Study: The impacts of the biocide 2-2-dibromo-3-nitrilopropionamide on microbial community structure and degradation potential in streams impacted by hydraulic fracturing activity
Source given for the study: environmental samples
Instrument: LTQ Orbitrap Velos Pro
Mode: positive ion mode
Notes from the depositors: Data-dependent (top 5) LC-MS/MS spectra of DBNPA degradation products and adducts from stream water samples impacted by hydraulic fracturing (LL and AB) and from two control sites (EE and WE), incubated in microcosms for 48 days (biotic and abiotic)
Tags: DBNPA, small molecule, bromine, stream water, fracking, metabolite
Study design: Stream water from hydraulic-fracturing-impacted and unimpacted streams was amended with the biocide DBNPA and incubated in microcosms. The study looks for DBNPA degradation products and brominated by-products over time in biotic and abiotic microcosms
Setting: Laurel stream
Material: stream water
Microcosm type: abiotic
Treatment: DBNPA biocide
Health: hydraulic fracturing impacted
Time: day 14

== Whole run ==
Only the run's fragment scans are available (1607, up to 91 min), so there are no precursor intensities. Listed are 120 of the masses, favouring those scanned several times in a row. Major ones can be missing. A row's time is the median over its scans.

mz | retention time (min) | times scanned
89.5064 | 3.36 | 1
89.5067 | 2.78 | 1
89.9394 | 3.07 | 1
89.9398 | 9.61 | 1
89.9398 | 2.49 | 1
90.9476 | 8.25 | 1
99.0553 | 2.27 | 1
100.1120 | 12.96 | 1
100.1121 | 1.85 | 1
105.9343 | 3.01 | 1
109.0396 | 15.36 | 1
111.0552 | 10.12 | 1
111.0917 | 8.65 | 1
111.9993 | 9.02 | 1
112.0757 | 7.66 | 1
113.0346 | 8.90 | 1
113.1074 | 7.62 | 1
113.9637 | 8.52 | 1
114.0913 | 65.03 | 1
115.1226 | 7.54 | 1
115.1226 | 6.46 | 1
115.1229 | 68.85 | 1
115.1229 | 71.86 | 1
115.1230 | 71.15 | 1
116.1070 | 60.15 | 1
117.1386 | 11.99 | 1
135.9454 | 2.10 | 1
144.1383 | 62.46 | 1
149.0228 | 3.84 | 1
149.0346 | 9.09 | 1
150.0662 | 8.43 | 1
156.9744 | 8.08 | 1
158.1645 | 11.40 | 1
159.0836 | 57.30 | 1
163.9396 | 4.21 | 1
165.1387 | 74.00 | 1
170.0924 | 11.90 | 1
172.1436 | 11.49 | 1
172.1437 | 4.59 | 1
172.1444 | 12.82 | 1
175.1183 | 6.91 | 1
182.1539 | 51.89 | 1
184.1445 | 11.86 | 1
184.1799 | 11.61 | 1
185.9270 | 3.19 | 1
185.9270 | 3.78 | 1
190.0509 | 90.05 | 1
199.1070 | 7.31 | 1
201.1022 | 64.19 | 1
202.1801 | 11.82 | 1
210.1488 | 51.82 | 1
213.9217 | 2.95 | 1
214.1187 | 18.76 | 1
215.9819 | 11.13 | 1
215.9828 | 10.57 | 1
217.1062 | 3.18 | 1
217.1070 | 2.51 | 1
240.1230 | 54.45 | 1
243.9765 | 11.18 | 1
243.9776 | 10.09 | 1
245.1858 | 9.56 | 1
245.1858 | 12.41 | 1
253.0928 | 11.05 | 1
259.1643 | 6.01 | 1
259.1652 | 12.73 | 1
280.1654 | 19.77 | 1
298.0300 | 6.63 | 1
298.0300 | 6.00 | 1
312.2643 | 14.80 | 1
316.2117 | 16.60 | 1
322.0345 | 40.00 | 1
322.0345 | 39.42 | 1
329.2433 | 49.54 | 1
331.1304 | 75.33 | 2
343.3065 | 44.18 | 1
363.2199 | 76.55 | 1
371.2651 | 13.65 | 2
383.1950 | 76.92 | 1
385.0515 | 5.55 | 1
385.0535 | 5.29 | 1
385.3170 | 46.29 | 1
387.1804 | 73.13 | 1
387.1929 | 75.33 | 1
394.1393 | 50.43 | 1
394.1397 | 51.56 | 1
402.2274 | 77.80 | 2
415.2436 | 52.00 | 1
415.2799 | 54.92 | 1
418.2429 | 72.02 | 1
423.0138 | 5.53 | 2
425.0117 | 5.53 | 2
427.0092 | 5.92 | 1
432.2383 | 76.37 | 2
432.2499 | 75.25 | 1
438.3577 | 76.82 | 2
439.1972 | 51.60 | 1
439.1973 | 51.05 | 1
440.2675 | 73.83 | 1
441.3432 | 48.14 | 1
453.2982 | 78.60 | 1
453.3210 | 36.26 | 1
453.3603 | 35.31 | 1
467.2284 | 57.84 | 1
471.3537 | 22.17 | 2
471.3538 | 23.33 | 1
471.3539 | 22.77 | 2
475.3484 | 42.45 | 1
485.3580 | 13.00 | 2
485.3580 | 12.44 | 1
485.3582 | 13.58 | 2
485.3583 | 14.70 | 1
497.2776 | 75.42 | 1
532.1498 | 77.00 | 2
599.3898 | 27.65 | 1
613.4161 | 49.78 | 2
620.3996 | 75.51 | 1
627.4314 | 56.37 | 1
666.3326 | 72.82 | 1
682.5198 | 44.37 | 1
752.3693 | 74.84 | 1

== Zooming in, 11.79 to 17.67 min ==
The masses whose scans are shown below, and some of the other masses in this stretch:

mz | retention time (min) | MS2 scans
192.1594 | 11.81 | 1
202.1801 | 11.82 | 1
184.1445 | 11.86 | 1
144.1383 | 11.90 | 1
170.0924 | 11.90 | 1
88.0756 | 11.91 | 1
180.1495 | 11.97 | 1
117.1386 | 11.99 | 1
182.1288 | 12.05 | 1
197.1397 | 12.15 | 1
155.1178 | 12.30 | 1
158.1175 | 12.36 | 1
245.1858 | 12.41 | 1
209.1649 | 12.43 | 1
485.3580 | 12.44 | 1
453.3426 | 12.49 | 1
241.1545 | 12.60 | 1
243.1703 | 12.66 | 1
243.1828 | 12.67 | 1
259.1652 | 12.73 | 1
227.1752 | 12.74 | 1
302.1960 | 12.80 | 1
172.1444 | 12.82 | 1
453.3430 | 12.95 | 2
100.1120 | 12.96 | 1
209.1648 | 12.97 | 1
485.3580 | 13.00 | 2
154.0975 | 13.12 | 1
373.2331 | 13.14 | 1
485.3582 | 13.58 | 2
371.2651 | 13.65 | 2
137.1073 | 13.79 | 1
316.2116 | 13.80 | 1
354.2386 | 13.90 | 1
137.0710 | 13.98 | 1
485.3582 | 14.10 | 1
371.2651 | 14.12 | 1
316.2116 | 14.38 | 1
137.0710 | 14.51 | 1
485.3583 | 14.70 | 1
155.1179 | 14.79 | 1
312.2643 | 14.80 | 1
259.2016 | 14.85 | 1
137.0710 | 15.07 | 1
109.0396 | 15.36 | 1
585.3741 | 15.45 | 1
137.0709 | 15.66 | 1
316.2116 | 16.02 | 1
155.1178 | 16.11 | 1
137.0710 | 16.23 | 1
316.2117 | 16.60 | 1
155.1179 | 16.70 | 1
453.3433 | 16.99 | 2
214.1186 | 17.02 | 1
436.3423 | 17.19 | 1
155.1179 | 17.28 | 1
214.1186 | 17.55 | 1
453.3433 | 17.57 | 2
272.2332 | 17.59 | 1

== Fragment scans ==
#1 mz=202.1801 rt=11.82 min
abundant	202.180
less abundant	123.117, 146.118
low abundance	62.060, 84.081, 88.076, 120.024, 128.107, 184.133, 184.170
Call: Tentatively 4-Hydroxy-1-(2-hydroxyethyl)-2,2,6,6-tetramethylpiperidine, CC1(C)CC(O)CC(C)(C)N1CCO or a related isomer (C11H23NO2, [M+H]+).
Chance of each structure for C11H23NO2 [M+H]+: 4-Hydroxy-1-(2-hydroxyethyl)-2,2,6,6-tetramethylpiperidine, CC1(C)CC(O)CC(C)(C)N1CCO, p=0.36; 1-(1-hydroxyethyl)-2,2,6,6-tetramethylpiperidin-4-ol, CC(O)N1C(C)(C)CC(O)CC1(C)C, p=0.06; 1-(2-hydroxyethyl)-2,2,5,5-tetramethylpiperidin-4-ol, CC1(C)CN(CCO)C(C)(C)CC1O, p=0.05; none of these, p=0.53
Peaks: m/z 62.060 C2H8NO+; m/z 84.081 C5H10N+; m/z 123.117 C9H15+; m/z 146.118 C7H16NO2+ loss of C4H8; m/z 184.170 C11H22NO+ loss of H2O; m/z 202.180 C11H24NO2+ (precursor)

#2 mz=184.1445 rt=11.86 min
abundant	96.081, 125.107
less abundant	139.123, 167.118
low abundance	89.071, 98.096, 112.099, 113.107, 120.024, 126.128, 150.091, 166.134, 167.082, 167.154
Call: Ion C9H18N3O+, likely [M+H]+ of C9H17N3O; structure open.
Chance of each structure for C9H17N3O [M+H]+: 3-(3,4,5,6-tetrahydro-2H-azepin-7-ylamino)propanamide, NC(=O)CCNC1=NCCCCC1, p=0.50; none of these, p=0.50
Peaks: m/z 96.081 C6H10N+ loss of C3H8N2O; m/z 98.096 C6H12N+ loss of C3H6N2O; m/z 125.107 C7H13N2+ loss of C2H5NO; m/z 139.123 C8H15N2+ loss of CH3NO; m/z 166.134 C9H16N3+ loss of H2O; m/z 167.118 C9H15N2O+ loss of NH3

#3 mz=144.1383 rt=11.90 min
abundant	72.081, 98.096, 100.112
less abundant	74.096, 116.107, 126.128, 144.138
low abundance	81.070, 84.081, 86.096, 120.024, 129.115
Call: Ion C8H18NO+, likely [M+H]+ of C8H17NO; structure open.
Chance of each structure for C8H17NO [M+H]+: 3-(diethylamino)butan-2-one, CCN(CC)C(C)C(C)=O, p=0.13; none of these, p=0.87
Peaks: m/z 72.081 C4H10N+ loss of C4H8O; m/z 74.096 C4H12N+ loss of C4H6O; m/z 98.096 C6H12N+ loss of C2H6O; m/z 100.112 C6H14N+ loss of C2H4O; m/z 116.107 C6H14NO+ loss of C2H4; m/z 126.128 C8H16N+ loss of H2O; m/z 144.138 C8H18NO+ (precursor)

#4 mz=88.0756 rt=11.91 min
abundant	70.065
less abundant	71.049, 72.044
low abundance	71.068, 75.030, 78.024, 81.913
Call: Ion C4H10NO+, likely [M+H]+ of C4H9NO; structure open.
Peaks: m/z 70.065 C4H8N+ loss of H2O; m/z 71.049 C4H7O+ loss of NH3; m/z 72.044 C3H6NO+ loss of CH4

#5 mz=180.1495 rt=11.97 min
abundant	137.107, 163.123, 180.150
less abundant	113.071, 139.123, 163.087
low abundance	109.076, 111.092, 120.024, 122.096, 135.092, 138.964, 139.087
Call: The ion is C10H18N3+.
Peaks: m/z 109.076 C6H9N2+ loss of C4H9N; m/z 122.096 C8H12N+ loss of C2H6N2; m/z 137.107 C8H13N2+ loss of C2H5N; m/z 139.123 C8H15N2+ loss of C2H3N; m/z 163.123 C10H15N2+ loss of NH3; m/z 180.150 C10H18N3+ (precursor)

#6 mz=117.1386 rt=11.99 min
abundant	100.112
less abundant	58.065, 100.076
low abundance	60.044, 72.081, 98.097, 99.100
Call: Ion C6H17N2+, likely [M+H]+ of C6H16N2; structure open. Likely class: Organonitrogen compounds.
Chance of each structure for C6H16N2 [M+H]+: 1,6-Hexanediamine, NCCCCCCN, p=0.08; n1-Methylpentane-1,5-diamine, CNCCCCCN, p=0.04; N'-propylpropane-1,3-diamine, CCCNCCCN, p=0.04; none of these, p=0.84
Peaks: m/z 58.065 C3H8N+ loss of C3H9N; m/z 100.112 C6H14N+ loss of NH3

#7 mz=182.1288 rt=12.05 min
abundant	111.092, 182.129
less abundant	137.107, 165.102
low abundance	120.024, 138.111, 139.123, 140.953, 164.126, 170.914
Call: Best ion formula, uncertain: C9H16N3O+.
Peaks: m/z 111.092 C6H11N2+ loss of C3H5NO; m/z 137.107 C8H13N2+ loss of CH3NO; m/z 139.123 C8H15N2+ loss of HNCO; m/z 165.102 C9H13N2O+ loss of NH3; m/z 182.129 C9H16N3O+ (precursor)

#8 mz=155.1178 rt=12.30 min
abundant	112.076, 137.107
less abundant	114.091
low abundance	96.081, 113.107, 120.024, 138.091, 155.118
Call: Ion C8H15N2O+, likely [M+H]+ of C8H14N2O; structure open.
Peaks: m/z 112.076 C6H10NO+ loss of C2H5N; m/z 113.107 C6H13N2+ loss of C2H2O; m/z 114.091 C6H12NO+ loss of C2H3N; m/z 137.107 C8H13N2+ loss of H2O; m/z 155.118 C8H15N2O+ (precursor)

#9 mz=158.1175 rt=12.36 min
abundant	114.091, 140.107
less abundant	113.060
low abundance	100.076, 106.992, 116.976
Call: Ion C8H16NO2+, likely [M+H]+ of C8H15NO2; structure open.
Peaks: m/z 113.060 C6H9O2+ loss of C2H7N; m/z 114.091 C6H12NO+ loss of C2H4O; m/z 140.107 C8H14NO+ loss of H2O

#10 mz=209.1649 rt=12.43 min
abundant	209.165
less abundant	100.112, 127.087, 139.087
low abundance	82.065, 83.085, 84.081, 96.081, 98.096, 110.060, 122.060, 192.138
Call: The ion is C12H21N2O+. Possibly formed in the source.
Peaks: m/z 83.085 C6H11+; m/z 96.081 C6H10N+; m/z 100.112 C6H14N+; m/z 110.060 C6H8NO+ loss of C6H13N; m/z 127.087 C6H11N2O+ loss of C6H10; m/z 139.087 C7H11N2O+ loss of C5H10; m/z 192.138 C12H18NO+ loss of NH3; m/z 209.165 C12H21N2O+ (precursor)

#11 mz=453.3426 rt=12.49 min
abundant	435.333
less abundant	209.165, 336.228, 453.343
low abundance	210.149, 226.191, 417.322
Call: [M+H]+ of C24H44N4O4; best candidate, uncertain: O=C1CCCCC(=O)NCCCCCCNC(=O)CCCCC(=O)NCCCCCCN1. Likely class: Lactams.
Chance of each structure for C24H44N4O4 [M+H]+: O=C1CCCCC(=O)NCCCCCCNC(=O)CCCCC(=O)NCCCCCCN1, p=0.64; O=C1CCCCCNC(=O)CCCCCNC(=O)CCCCCNC(=O)CCCCCN1, p=0.08; none of these, p=0.28
Peaks: m/z 209.165 C12H21N2O+; m/z 226.191 C12H24N3O+; m/z 336.228 C18H30N3O3+; m/z 435.333 C24H43N4O3+ loss of H2O; m/z 453.343 C24H45N4O4+ (precursor)

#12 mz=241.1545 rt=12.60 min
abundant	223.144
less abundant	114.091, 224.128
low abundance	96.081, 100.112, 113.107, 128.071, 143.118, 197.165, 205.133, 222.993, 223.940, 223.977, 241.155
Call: Ion C12H21N2O3+, likely [M+H]+ of C12H20N2O3; structure open.
Peaks: m/z 114.091 C6H12NO+; m/z 143.118 C7H15N2O+ loss of C5H6O2; m/z 197.165 C11H21N2O+ loss of CO2; m/z 205.133 C12H17N2O+ loss of 2 H2O; m/z 223.144 C12H19N2O2+ loss of H2O; m/z 224.128 C12H18NO3+ loss of NH3; m/z 241.155 C12H21N2O3+ (precursor)

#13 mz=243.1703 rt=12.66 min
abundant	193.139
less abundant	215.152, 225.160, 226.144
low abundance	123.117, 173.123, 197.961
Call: Ion C12H23N2O3+, likely [M+H]+ of C12H22N2O3; structure open. Much of the strong signal is not assigned to this ion.

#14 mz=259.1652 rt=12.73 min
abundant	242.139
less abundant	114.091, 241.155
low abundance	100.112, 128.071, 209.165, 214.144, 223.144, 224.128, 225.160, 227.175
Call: Ion C12H23N2O4+, likely [M+H]+ of C12H22N2O4; structure open.
Chance of each structure for C12H22N2O4 [M+H]+: NC(=O)CCCCC(=O)NCCCCCC(=O)O (in silico), p=0.12; none of these, p=0.88
Peaks: m/z 114.091 C6H12NO+; m/z 128.071 C6H10NO2+; m/z 224.128 C12H18NO3+ loss of H2O + NH3; m/z 241.155 C12H21N2O3+ loss of H2O; m/z 242.139 C12H20NO4+ loss of NH3

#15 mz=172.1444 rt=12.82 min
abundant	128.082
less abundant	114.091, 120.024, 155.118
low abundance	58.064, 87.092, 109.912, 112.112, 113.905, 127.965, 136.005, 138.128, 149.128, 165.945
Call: Ion C8H18N3O+, likely [M+H]+ of C8H17N3O; structure open.
Chance of each structure for C8H17N3O [M+H]+: (2-methylhexan-3-ylideneamino)urea, CCCC(=NNC(N)=O)C(C)C, p=0.16; (heptan-4-ylideneamino)urea, CCCC(CCC)=NNC(N)=O, p=0.06; 2-piperidin-1-ylethylurea, NC(=O)NCCN1CCCCC1 (in silico), p=0.03; none of these, p=0.75
Peaks: m/z 58.064 C3H8N+; m/z 87.092 C4H11N2+ loss of C4H7NO; m/z 112.112 C7H14N+ loss of CH4N2O; m/z 114.091 C6H12NO+ loss of C2H6N2; m/z 128.082 C5H10N3O+ loss of C3H8; m/z 155.118 C8H15N2O+ loss of NH3

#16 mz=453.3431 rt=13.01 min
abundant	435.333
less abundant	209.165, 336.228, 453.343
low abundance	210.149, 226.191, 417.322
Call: [M+H]+ of C24H44N4O4; best candidate, uncertain: O=C1CCCCC(=O)NCCCCCCNC(=O)CCCCC(=O)NCCCCCCN1. Likely class: Lactams.
Chance of each structure for C24H44N4O4 [M+H]+: O=C1CCCCC(=O)NCCCCCCNC(=O)CCCCC(=O)NCCCCCCN1, p=0.64; O=C1CCCCCNC(=O)CCCCCNC(=O)CCCCCNC(=O)CCCCCN1, p=0.08; none of these, p=0.28
Peaks: m/z 209.165 C12H21N2O+; m/z 226.191 C12H24N3O+; m/z 336.228 C18H30N3O3+; m/z 435.333 C24H43N4O3+ loss of H2O; m/z 453.343 C24H45N4O4+ (precursor)

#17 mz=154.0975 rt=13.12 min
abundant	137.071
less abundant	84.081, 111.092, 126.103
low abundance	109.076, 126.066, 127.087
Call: The ion is C7H12N3O+.
Peaks: m/z 84.081 C5H10N+ loss of C2H2N2O; m/z 111.092 C6H11N2+ loss of HNCO; m/z 126.103 C6H12N3+ loss of CO; m/z 127.087 C6H11N2O+ loss of HCN; m/z 137.071 C7H9N2O+ loss of NH3

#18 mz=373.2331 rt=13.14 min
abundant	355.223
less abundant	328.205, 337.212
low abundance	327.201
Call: Ion C18H33N2O6+, likely [M+H]+ of C18H32N2O6; structure open.
Chance of each structure for C18H32N2O6 [M+H]+: O=C(O)CCCCC(=O)NCCCCCCNC(=O)CCCCC(=O)O, p=0.23; O=C(O)CCCCCNC(=O)CCCCCNC(=O)CCCCC(=O)O (in silico), p=0.13; none of these, p=0.64
Peaks: m/z 337.212 C18H29N2O4+ loss of 2 H2O; m/z 355.223 C18H31N2O5+ loss of H2O

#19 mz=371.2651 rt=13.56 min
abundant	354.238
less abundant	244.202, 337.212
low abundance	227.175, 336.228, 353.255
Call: Tentatively N'-[6-[(6-amino-6-oxohexanoyl)amino]hexyl]hexanediamide, NC(=O)CCCCC(=O)NCCCCCCNC(=O)CCCCC(N)=O or a related isomer (C18H34N4O4, [M+H]+).
Chance of each structure for C18H34N4O4 [M+H]+: N'-[6-[(6-amino-6-oxohexanoyl)amino]hexyl]hexanediamide, NC(=O)CCCCC(=O)NCCCCCCNC(=O)CCCCC(N)=O, p=0.23; none of these, p=0.77
Peaks: m/z 244.202 C12H26N3O2+; m/z 336.228 C18H30N3O3+ loss of H2O + NH3; m/z 353.255 C18H33N4O3+ loss of H2O; m/z 354.238 C18H32N3O4+ loss of NH3

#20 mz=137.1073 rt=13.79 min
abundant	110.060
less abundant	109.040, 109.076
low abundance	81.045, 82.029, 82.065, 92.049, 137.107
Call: Best ion formula, uncertain: C8H13N2+. Another ion of the same compound would help confirm this. Much of the strong signal is not assigned to this ion.

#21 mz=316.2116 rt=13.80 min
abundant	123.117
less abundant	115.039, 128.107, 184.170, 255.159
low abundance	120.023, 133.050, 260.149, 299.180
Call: Tentatively COC(=O)CCC(=O)OCCN1C(C)(C)CC(O)CC1(C)C or a related isomer (C16H29NO5, [M+H]+). Likely class: Fatty Acyls.
Chance of each structure for C16H29NO5 [M+H]+: COC(=O)CCC(=O)OCCN1C(C)(C)CC(O)CC1(C)C, p=0.26; C=C(CC(=O)OC)OOCCN1C(C)(C)CC(O)CC1(C)C, p=0.12; COC(=O)CCC(=O)OCCN1C(C)(C)CCC(O)C1(C)C, p=0.04; none of these, p=0.58
Peaks: m/z 115.039 C5H7O3+; m/z 123.117 C9H15+; m/z 128.107 C7H14NO+; m/z 133.050 C5H9O4+; m/z 184.170 C11H22NO+; m/z 255.159 C14H23O4+ loss of C2H7NO; m/z 260.149 C12H22NO5+ loss of C4H8

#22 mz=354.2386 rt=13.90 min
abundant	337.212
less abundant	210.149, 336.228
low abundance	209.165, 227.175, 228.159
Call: The ion is C18H32N3O4+.
Peaks: m/z 209.165 C12H21N2O+; m/z 210.149 C12H20NO2+; m/z 227.175 C12H23N2O2+; m/z 228.159 C12H22NO3+; m/z 336.228 C18H30N3O3+ loss of H2O; m/z 337.212 C18H29N2O4+ loss of NH3

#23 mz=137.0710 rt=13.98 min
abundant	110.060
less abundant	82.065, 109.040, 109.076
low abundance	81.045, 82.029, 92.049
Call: The ion is C7H9N2O+.
Peaks: m/z 82.065 C5H8N+ loss of C2HNO; m/z 92.049 C6H6N+ loss of CH3NO; m/z 109.040 C5H5N2O+ loss of C2H4; m/z 109.076 C6H9N2+ loss of CO; m/z 110.060 C6H8NO+ loss of HCN

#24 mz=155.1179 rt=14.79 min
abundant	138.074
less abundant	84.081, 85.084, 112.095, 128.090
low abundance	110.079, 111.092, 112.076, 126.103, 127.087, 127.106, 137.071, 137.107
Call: Best ion formula, uncertain: C8H15N2O+. Much of the strong signal is not assigned to this ion.

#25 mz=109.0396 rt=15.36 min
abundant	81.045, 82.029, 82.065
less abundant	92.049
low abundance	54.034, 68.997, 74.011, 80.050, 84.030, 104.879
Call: Ion C5H5N2O+, likely [M+H]+ of C5H4N2O; structure open. Much of the strong signal is not assigned to this ion.

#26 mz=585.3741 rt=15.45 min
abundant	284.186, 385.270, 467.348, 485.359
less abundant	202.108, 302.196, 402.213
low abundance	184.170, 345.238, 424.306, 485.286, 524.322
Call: Best ion formula, uncertain: C30H53N2O9+.
Peaks: m/z 202.108 C9H16NO4+; m/z 284.186 C15H26NO4+; m/z 302.196 C15H28NO5+; m/z 385.270 C20H37N2O5+; m/z 402.213 C19H32NO8+; m/z 467.348 C26H47N2O5+; m/z 485.286 C24H41N2O8+; m/z 485.359 C26H49N2O6+; m/z 524.322 C28H46NO8+ loss of C2H7NO

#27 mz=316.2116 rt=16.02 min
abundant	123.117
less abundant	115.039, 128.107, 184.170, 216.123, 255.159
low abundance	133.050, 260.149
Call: Tentatively COC(=O)CCC(=O)OCCN1C(C)(C)CC(O)CC1(C)C or a related isomer (C16H29NO5, [M+H]+). Likely class: Fatty Acyls.
Chance of each structure for C16H29NO5 [M+H]+: COC(=O)CCC(=O)OCCN1C(C)(C)CC(O)CC1(C)C, p=0.26; C=C(CC(=O)OC)OOCCN1C(C)(C)CC(O)CC1(C)C, p=0.12; COC(=O)CCC(=O)OCCN1C(C)(C)CCC(O)C1(C)C, p=0.04; none of these, p=0.58
Peaks: m/z 115.039 C5H7O3+; m/z 123.117 C9H15+; m/z 128.107 C7H14NO+; m/z 133.050 C5H9O4+; m/z 184.170 C11H22NO+; m/z 216.123 C10H18NO4+; m/z 255.159 C14H23O4+ loss of C2H7NO; m/z 260.149 C12H22NO5+ loss of C4H8

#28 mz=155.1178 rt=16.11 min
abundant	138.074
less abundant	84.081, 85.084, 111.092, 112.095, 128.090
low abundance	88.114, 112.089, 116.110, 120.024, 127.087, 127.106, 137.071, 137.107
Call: Best ion formula, uncertain: C8H15N2O+. Much of the strong signal is not assigned to this ion.

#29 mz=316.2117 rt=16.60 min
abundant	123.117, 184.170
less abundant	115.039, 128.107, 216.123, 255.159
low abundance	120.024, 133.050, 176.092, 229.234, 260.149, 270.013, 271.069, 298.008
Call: Tentatively COC(=O)CCC(=O)OCCN1C(C)(C)CC(O)CC1(C)C or a related isomer (C16H29NO5, [M+H]+). Likely class: Fatty Acyls.
Chance of each structure for C16H29NO5 [M+H]+: COC(=O)CCC(=O)OCCN1C(C)(C)CC(O)CC1(C)C, p=0.26; C=C(CC(=O)OC)OOCCN1C(C)(C)CC(O)CC1(C)C, p=0.12; COC(=O)CCC(=O)OCCN1C(C)(C)CCC(O)C1(C)C, p=0.04; none of these, p=0.58
Peaks: m/z 115.039 C5H7O3+; m/z 123.117 C9H15+; m/z 128.107 C7H14NO+; m/z 133.050 C5H9O4+; m/z 176.092 C7H14NO4+; m/z 184.170 C11H22NO+; m/z 216.123 C10H18NO4+; m/z 255.159 C14H23O4+ loss of C2H7NO; m/z 260.149 C12H22NO5+ loss of C4H8

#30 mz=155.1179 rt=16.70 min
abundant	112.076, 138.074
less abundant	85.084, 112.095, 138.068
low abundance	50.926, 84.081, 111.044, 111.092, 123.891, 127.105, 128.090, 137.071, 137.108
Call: Best ion formula, uncertain: C8H15N2O+. Another ion of the same compound would help confirm this. Much of the strong signal is not assigned to this ion.

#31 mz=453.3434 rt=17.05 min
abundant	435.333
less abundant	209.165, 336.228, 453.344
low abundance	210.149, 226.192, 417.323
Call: [M+H]+ of C24H44N4O4; best candidate, uncertain: O=C1CCCCC(=O)NCCCCCCNC(=O)CCCCC(=O)NCCCCCCN1. Likely class: Lactams.
Chance of each structure for C24H44N4O4 [M+H]+: O=C1CCCCC(=O)NCCCCCCNC(=O)CCCCC(=O)NCCCCCCN1, p=0.64; O=C1CCCCCNC(=O)CCCCCNC(=O)CCCCCNC(=O)CCCCCN1, p=0.08; none of these, p=0.28
Peaks: m/z 209.165 C12H21N2O+; m/z 226.192 C12H24N3O+; m/z 336.228 C18H30N3O3+; m/z 435.333 C24H43N4O3+ loss of H2O; m/z 453.344 C24H45N4O4+ (precursor)

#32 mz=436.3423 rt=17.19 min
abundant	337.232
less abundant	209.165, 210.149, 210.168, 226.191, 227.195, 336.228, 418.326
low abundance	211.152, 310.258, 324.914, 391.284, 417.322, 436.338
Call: Best ion formula, uncertain: C26H46NO4+. This spectrum alone may not be enough to confirm it. Much of the strong signal is not assigned to this ion.

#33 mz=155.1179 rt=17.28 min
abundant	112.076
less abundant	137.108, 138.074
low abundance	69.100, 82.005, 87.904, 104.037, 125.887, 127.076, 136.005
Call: Ion C8H15N2O+, likely [M+H]+ of C8H14N2O; structure open.
Peaks: m/z 112.076 C6H10NO+ loss of C2H5N; m/z 137.108 C8H13N2+ loss of H2O

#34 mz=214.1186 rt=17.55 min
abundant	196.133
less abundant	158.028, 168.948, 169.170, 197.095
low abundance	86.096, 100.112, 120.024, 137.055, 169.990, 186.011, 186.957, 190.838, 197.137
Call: Fragments with one fitting formula: 100.112 C6H14N+, 86.096 C5H12N+.

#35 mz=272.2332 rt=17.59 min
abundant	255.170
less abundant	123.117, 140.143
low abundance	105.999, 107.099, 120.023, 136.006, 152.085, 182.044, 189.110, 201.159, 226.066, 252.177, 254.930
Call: Fragments with one fitting formula: 140.143 C9H18N+, 123.117 C9H15+.

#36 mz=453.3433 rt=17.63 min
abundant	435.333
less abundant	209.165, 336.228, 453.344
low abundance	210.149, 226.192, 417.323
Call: [M+H]+ of C24H44N4O4; best candidate, uncertain: O=C1CCCCC(=O)NCCCCCCNC(=O)CCCCC(=O)NCCCCCCN1. Likely class: Lactams.
Chance of each structure for C24H44N4O4 [M+H]+: O=C1CCCCC(=O)NCCCCCCNC(=O)CCCCC(=O)NCCCCCCN1, p=0.64; O=C1CCCCCNC(=O)CCCCCNC(=O)CCCCCNC(=O)CCCCCN1, p=0.08; none of these, p=0.28
Peaks: m/z 209.165 C12H21N2O+; m/z 226.192 C12H24N3O+; m/z 336.228 C18H30N3O3+; m/z 435.333 C24H43N4O3+ loss of H2O; m/z 453.344 C24H45N4O4+ (precursor)

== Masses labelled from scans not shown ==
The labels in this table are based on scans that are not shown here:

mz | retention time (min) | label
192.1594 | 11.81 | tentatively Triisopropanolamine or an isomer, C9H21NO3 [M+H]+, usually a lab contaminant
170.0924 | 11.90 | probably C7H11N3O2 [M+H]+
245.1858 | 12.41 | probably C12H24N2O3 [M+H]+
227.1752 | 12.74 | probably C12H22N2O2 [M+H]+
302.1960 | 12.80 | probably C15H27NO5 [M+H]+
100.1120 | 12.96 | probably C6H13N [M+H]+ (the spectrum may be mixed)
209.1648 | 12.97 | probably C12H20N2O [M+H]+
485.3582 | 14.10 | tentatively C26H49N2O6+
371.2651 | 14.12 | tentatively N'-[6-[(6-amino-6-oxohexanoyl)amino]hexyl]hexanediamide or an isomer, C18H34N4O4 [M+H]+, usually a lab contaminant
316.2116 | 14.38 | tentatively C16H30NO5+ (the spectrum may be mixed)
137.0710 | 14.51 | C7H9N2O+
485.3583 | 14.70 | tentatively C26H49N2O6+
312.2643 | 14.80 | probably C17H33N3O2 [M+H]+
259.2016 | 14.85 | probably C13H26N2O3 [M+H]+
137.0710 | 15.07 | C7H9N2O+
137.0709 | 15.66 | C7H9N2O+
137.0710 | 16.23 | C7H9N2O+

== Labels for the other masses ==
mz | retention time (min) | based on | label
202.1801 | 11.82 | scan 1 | tentatively 4-Hydroxy-1-(2-hydroxyethyl)-2,2,6,6-tetramethylpiperidine or an isomer, C11H23NO2 [M+H]+, usually a lab contaminant
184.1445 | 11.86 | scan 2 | probably C9H17N3O [M+H]+
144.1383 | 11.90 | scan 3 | probably C8H17NO [M+H]+
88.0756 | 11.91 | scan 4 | probably C4H9NO [M+H]+
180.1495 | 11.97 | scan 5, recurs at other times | C10H18N3+ (perhaps background, or a peak's tail)
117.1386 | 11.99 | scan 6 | probably C6H16N2 [M+H]+
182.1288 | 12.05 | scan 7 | tentatively C9H16N3O+
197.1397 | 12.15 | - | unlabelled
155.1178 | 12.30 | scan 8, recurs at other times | probably C8H14N2O [M+H]+ (perhaps background, or a peak's tail)
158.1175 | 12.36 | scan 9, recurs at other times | probably C8H15NO2 [M+H]+ (perhaps background, or a peak's tail)
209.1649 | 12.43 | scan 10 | C12H21N2O+
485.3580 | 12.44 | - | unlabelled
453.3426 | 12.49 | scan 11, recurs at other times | tentatively O=C1CCCCC(=O)NCCCCCCNC(=O)CCCCC(=O)NCCCCCCN1, C24H44N4O4 [M+H]+, usually a lab contaminant (perhaps background, or a peak's tail)
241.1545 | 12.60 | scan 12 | probably C12H20N2O3 [M+H]+
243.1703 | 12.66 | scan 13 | probably C12H22N2O3 [M+H]+ (the spectrum may be mixed)
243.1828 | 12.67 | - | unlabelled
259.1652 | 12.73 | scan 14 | probably C12H22N2O4 [M+H]+
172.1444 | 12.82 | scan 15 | probably C8H17N3O [M+H]+
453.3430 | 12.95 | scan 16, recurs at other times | tentatively O=C1CCCCC(=O)NCCCCCCNC(=O)CCCCC(=O)NCCCCCCN1, C24H44N4O4 [M+H]+, usually a lab contaminant (perhaps background, or a peak's tail)
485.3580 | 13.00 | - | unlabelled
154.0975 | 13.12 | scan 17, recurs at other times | C7H12N3O+ (perhaps background, or a peak's tail)
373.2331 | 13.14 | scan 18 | probably C18H32N2O6 [M+H]+
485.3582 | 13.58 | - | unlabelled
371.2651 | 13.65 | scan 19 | tentatively N'-[6-[(6-amino-6-oxohexanoyl)amino]hexyl]hexanediamide or an isomer, C18H34N4O4 [M+H]+, usually a lab contaminant
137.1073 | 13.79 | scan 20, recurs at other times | tentatively C8H13N2+ (the spectrum may be mixed) (perhaps background, or a peak's tail)
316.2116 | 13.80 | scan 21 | tentatively COC(=O)CCC(=O)OCCN1C(C)(C)CC(O)CC1(C)C or an isomer, C16H29NO5 [M+H]+, usually a lab contaminant
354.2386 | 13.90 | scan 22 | C18H32N3O4+
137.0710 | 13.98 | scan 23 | C7H9N2O+
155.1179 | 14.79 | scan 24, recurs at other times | tentatively C8H15N2O+ (the spectrum may be mixed) (perhaps background, or a peak's tail)
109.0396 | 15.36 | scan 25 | probably C5H4N2O [M+H]+ (the spectrum may be mixed)
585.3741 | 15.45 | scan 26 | tentatively C30H53N2O9+
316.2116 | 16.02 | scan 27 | tentatively COC(=O)CCC(=O)OCCN1C(C)(C)CC(O)CC1(C)C or an isomer, C16H29NO5 [M+H]+, usually a lab contaminant
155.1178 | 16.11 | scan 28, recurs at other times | tentatively C8H15N2O+ (the spectrum may be mixed) (perhaps background, or a peak's tail)
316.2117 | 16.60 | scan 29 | tentatively COC(=O)CCC(=O)OCCN1C(C)(C)CC(O)CC1(C)C or an isomer, C16H29NO5 [M+H]+, usually a lab contaminant
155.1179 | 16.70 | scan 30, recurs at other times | tentatively C8H15N2O+ (the spectrum may be mixed) (perhaps background, or a peak's tail)
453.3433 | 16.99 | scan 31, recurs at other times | tentatively O=C1CCCCC(=O)NCCCCCCNC(=O)CCCCC(=O)NCCCCCCN1, C24H44N4O4 [M+H]+, usually a lab contaminant (perhaps background, or a peak's tail)
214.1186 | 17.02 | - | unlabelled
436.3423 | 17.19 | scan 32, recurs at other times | tentatively C26H46NO4+ (the spectrum may be mixed) (perhaps background, or a peak's tail)
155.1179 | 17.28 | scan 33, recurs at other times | probably C8H14N2O [M+H]+ (perhaps background, or a peak's tail)
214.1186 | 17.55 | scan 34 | unlabelled
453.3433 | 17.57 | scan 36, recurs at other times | tentatively O=C1CCCCC(=O)NCCCCCCNC(=O)CCCCC(=O)NCCCCCCN1, C24H44N4O4 [M+H]+, usually a lab contaminant (perhaps background, or a peak's tail)
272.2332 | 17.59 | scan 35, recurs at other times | unlabelled (perhaps background, or a peak's tail)